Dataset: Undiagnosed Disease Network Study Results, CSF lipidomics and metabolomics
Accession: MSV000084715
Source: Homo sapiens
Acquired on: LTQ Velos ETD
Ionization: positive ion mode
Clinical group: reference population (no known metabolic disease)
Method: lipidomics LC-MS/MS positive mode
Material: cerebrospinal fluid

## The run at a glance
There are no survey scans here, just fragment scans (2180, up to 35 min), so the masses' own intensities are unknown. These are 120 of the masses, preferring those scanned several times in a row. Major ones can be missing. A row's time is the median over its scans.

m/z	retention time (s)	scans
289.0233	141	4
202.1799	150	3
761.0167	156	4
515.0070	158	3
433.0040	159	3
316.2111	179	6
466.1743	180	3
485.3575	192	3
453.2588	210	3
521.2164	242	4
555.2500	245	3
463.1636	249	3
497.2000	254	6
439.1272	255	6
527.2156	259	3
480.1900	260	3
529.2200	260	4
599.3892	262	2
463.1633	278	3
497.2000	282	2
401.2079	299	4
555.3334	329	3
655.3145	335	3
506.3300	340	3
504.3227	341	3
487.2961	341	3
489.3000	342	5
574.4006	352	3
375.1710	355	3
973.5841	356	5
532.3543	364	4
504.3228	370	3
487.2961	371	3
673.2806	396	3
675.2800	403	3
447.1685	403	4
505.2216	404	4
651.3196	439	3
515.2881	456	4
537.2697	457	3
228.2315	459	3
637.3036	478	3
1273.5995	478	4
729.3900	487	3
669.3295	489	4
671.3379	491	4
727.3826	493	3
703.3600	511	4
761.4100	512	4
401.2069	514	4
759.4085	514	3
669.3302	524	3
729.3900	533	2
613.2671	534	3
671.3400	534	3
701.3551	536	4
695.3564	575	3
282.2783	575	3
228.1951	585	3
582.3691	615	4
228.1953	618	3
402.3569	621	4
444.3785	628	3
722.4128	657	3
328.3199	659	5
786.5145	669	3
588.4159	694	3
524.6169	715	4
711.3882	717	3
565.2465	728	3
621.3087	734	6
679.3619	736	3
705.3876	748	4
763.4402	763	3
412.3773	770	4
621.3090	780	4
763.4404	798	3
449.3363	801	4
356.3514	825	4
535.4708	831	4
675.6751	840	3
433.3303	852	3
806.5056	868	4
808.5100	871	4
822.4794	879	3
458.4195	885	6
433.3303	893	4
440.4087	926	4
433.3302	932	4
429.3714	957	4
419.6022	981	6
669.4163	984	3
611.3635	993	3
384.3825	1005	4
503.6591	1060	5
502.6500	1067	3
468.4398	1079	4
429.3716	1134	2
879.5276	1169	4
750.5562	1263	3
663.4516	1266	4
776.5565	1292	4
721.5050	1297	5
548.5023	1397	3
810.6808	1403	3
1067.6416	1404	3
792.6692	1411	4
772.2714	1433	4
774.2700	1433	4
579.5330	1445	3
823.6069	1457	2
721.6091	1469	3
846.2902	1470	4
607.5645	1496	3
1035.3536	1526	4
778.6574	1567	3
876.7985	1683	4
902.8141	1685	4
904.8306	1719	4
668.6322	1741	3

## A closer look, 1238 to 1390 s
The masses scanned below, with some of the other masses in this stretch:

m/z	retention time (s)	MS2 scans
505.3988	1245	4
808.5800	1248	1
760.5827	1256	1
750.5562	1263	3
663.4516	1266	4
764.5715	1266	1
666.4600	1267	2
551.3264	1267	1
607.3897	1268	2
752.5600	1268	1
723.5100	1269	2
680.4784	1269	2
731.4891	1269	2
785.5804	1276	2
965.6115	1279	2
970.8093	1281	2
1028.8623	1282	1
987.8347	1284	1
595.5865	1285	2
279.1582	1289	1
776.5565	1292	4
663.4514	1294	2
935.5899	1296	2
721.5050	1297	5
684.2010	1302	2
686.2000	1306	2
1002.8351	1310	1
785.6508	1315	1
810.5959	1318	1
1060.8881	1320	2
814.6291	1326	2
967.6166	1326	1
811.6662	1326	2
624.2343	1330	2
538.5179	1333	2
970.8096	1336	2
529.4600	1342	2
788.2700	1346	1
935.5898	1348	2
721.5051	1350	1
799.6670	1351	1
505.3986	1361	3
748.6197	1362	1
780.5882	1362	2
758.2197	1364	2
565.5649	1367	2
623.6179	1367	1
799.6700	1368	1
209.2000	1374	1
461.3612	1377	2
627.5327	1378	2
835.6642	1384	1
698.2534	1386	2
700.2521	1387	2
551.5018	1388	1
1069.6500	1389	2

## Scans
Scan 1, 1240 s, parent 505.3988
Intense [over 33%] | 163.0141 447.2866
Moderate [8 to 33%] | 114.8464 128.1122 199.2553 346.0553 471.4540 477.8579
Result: Best ion formula, uncertain: C30H53N2O4+. This scan alone may not settle the call. Some main peaks are unassigned, so the spectrum may be mixed.

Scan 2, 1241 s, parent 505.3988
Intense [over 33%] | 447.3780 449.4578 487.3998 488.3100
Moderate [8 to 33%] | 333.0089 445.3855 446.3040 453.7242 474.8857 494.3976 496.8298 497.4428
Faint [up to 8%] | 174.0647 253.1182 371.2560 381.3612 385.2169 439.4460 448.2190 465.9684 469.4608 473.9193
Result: Best ion formula, uncertain: C30H53N2O4+. This scan alone may not settle the call. Some main peaks are unassigned, so the spectrum may be mixed.

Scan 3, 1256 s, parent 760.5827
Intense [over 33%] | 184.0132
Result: Ion formula C42H83NO8P+; adduct and structure open. Estimated probability 1.00. Likely class: Glycerophospholipids.

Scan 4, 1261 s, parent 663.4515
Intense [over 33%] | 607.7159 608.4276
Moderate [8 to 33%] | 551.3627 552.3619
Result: Ion formula C42H64O4P+; adduct and structure open. This scan alone may not settle the call. Some main peaks are unassigned, so the spectrum may be mixed.

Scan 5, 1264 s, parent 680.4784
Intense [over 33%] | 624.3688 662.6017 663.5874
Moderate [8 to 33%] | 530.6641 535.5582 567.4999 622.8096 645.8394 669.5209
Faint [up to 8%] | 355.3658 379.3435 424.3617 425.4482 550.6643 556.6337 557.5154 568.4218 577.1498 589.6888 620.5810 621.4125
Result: Best ion formula, uncertain: C42H67NO4P+. This ion alone may not settle the call. Some main peaks are unassigned, so the spectrum may be mixed.

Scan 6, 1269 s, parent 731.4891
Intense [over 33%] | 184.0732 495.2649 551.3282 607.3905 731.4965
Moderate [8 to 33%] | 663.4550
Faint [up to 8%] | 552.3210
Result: Candidate ion formulas, none certain: C45H68N2O4P+ 0.09. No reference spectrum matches.

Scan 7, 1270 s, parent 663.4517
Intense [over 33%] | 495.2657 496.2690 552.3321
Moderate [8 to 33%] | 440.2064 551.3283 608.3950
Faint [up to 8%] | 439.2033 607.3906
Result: Likely Tris(2,4-di-tert-butylphenyl)phosphate, CC(C)(C)c1ccc(OP(=O)(Oc2ccc(C(C)(C)C)cc2C(C)(C)C)Oc2ccc(C(C)(C)C)cc2C(C)(C)C)c(C(C)(C)C)c1 (C42H63O4P, [M+H]+).

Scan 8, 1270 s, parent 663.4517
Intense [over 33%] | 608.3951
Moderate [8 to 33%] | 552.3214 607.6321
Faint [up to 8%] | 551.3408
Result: Best ion formula, uncertain: C42H64O4P+. This scan alone may not settle the call.

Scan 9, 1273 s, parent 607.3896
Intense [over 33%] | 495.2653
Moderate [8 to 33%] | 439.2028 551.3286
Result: Likely formula C38H55O4P ([M+H]+, ion C38H56O4P+). Estimated probability 0.88. Likely class: Organic phosphoric acids and derivatives.
Peak formulas, by exact mass:
  439.2028 C26H32O4P+
  495.2653 C30H40O4P+
  551.3286 C34H48O4P+ (loss of C4H8)
Structure candidates for C38H55O4P [M+H]+, most likely first:
  CC(C)(C)c1ccc(OP(=O)(Oc2ccc(C(C)(C)C)cc2C(C)(C)C)Oc2ccc(C(C)(C)C)cc2C(C)(C)C)cc1 (in silico) 16%
  (2-tert-butylphenyl) bis(2,4-ditert-butylphenyl) phosphate, CC(C)(C)c1ccc(OP(=O)(Oc2ccccc2C(C)(C)C)Oc2ccc(C(C)(C)C)cc2C(C)(C)C)c(C(C)(C)C)c1 4%
  other 80%

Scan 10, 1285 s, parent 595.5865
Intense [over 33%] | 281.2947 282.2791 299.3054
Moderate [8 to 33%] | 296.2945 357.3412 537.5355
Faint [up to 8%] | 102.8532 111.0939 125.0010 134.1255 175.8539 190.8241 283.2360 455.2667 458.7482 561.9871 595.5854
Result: Candidate ion formulas, none certain: C36H75N4O2+ 0.35. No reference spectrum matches.

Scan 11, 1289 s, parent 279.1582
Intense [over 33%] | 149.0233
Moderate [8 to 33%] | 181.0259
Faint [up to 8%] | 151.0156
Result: Likely formula C16H22O4 ([M+H]+, ion C16H23O4+). Estimated probability 0.95. Likely class: Benzene and substituted derivatives.
Peak formulas, by exact mass:
  149.0233 C8H5O3+
Structure candidates for C16H22O4 [M+H]+, most likely first:
  Dibutyl phthalate, CCCCOC(=O)c1ccccc1C(=O)OCCCC 18%
  Diisobutyl phthalate, CC(C)COC(=O)c1ccccc1C(=O)OCC(C)C 5%
  Octyl hydrogen phthalate, CCCCCCCCOC(=O)c1ccccc1C(=O)O 5%
  other 72%

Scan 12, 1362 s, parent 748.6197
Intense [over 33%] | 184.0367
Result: Best ion formula, uncertain: C42H87NO7P+. This scan alone may not settle the call. Estimated probability 0.73.
Peak formulas, by exact mass:
  184.0367 C4H11NO5P+

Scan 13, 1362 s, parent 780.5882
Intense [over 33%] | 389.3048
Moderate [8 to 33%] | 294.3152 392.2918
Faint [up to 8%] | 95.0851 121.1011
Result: Ion formula C45H83NO7P+; adduct and structure open. Estimated probability 1.00. Likely class: Glycerophospholipids.
Peak formulas, by exact mass:
  95.0851 C7H11+
  294.3152 C20H40N+
  389.3048 C25H41O3+
  392.2918 C20H43NO4P+

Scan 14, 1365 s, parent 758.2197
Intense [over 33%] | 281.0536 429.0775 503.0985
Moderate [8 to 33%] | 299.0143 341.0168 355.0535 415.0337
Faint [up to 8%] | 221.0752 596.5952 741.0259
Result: Reads as siloxane background ion. Estimated probability 0.95.

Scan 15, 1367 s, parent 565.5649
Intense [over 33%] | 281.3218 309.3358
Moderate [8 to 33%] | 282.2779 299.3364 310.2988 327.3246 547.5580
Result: Ion formula C36H73N2O2+; adduct and structure open. This scan alone may not settle the call.

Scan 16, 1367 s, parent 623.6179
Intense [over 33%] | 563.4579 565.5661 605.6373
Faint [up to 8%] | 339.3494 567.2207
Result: Reads as inorganic or metal-containing ion. Estimated probability 0.80.

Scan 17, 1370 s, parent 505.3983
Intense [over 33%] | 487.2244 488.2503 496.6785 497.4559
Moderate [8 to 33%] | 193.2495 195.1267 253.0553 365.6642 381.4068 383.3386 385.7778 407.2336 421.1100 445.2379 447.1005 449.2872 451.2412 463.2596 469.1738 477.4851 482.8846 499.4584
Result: Best ion formula, uncertain: C30H53N2O4+. This scan alone may not settle the call. Some main peaks are unassigned, so the spectrum may be mixed.

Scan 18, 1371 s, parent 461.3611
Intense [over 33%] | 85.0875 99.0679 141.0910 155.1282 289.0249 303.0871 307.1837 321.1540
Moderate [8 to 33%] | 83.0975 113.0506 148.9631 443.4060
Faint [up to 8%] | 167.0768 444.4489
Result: Ion formula C29H49O4+; adduct and structure open. This scan alone may not settle the call. Some main peaks are unassigned, so the spectrum may be mixed.

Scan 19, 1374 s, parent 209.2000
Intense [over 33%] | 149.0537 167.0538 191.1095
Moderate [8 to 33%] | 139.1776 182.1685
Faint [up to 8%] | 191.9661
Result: Best ion formula, uncertain: C13H25N2+. This scan alone may not settle the call. Some main peaks are unassigned, so the spectrum may be mixed.

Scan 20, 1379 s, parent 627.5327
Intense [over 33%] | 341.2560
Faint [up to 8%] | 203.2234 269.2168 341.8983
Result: Ion formula C41H71O4+; adduct and structure open. This scan alone may not settle the call. Some main peaks are unassigned, so the spectrum may be mixed.

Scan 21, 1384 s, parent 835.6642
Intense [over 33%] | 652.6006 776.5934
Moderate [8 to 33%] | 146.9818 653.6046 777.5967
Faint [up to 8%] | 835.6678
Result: Lipid SM 42:2;O2 (C47H93N2O6P, [M+Na]+); chains and positions are not fixed. Estimated probability 0.93.
Peak formulas, by exact mass:
  146.9818 C2H5NaO4P+
  776.5934 C44H84NNaO6P+ (loss of C3H9N)
  835.6678 C47H93N2NaO6P+ precursor

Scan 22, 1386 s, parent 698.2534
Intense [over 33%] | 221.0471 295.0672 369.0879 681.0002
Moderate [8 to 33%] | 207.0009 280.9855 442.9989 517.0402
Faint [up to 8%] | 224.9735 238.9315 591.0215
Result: Reads as siloxane background ion. This scan alone may not settle the call. Estimated probability 0.93.

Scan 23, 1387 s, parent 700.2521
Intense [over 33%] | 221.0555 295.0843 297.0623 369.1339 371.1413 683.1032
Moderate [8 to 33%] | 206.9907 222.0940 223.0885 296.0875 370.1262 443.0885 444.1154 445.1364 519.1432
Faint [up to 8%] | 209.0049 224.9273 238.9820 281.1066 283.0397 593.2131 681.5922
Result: Reads as siloxane background ion. This scan alone may not settle the call. Estimated probability 0.93.

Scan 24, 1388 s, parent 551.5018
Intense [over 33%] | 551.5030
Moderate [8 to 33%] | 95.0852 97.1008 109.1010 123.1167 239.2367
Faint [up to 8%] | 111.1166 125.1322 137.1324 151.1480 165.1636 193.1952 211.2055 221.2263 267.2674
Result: Ion formula C35H67O4+; adduct and structure open. Estimated probability 1.00. Likely class: Glycerolipids.
Peak formulas, by exact mass:
  95.0852 C7H11+
  97.1008 C7H13+
  109.1010 C8H13+
  111.1166 C8H15+
  123.1167 C9H15+
  125.1322 C9H17+
  137.1324 C10H17+
  151.1480 C11H19+
  165.1636 C12H21+
  211.2055 C14H27O+
  221.2263 C16H29+
  239.2367 C16H31O+
  267.2674 C18H35O+
  551.5030 C35H67O4+ precursor

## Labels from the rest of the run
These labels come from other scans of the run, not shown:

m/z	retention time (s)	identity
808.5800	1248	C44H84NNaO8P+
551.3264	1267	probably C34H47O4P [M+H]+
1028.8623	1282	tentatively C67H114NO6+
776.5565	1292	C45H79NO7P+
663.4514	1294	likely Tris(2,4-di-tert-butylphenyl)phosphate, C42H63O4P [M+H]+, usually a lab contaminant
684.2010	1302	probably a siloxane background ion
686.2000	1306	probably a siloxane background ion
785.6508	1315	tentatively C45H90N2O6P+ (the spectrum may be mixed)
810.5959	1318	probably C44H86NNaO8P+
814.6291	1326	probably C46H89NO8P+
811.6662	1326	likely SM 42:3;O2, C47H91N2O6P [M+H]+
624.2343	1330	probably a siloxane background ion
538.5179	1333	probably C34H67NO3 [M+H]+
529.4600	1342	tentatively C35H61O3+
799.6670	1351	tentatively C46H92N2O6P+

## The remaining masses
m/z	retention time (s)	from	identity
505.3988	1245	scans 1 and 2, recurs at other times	tentatively C30H53N2O4+ (the spectrum may be mixed) (perhaps background, or a peak's tail)
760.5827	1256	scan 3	C42H83NO8P+
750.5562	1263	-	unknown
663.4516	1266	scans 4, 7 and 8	likely Tris(2,4-di-tert-butylphenyl)phosphate, C42H63O4P [M+H]+, usually a lab contaminant
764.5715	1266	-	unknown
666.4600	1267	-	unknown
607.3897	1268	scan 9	probably C38H55O4P [M+H]+
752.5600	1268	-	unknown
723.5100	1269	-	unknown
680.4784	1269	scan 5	tentatively C42H67NO4P+ (the spectrum may be mixed)
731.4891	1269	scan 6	unknown
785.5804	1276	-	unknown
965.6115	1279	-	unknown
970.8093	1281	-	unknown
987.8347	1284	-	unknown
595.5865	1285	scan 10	unknown
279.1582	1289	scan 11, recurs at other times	probably C16H22O4 [M+H]+ (perhaps background, or a peak's tail)
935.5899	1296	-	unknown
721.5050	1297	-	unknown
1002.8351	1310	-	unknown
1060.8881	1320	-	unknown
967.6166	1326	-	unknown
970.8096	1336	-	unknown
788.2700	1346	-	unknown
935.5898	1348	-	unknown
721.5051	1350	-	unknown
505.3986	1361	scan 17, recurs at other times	tentatively C30H53N2O4+ (the spectrum may be mixed) (perhaps background, or a peak's tail)
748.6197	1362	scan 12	tentatively C42H87NO7P+
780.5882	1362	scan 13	C45H83NO7P+
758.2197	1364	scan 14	probably a siloxane background ion
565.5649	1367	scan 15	probably C36H73N2O2+
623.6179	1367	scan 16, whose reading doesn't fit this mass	unknown
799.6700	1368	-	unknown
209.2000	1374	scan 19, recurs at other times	tentatively C13H25N2+ (the spectrum may be mixed) (perhaps background, or a peak's tail)
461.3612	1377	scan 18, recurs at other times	probably C29H49O4+ (the spectrum may be mixed) (perhaps background, or a peak's tail)
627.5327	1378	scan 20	probably C41H71O4+ (the spectrum may be mixed)
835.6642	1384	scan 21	SM 42:2;O2, C47H93N2O6P [M+Na]+
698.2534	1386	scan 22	probably a siloxane background ion
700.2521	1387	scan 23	probably a siloxane background ion
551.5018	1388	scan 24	C35H67O4+
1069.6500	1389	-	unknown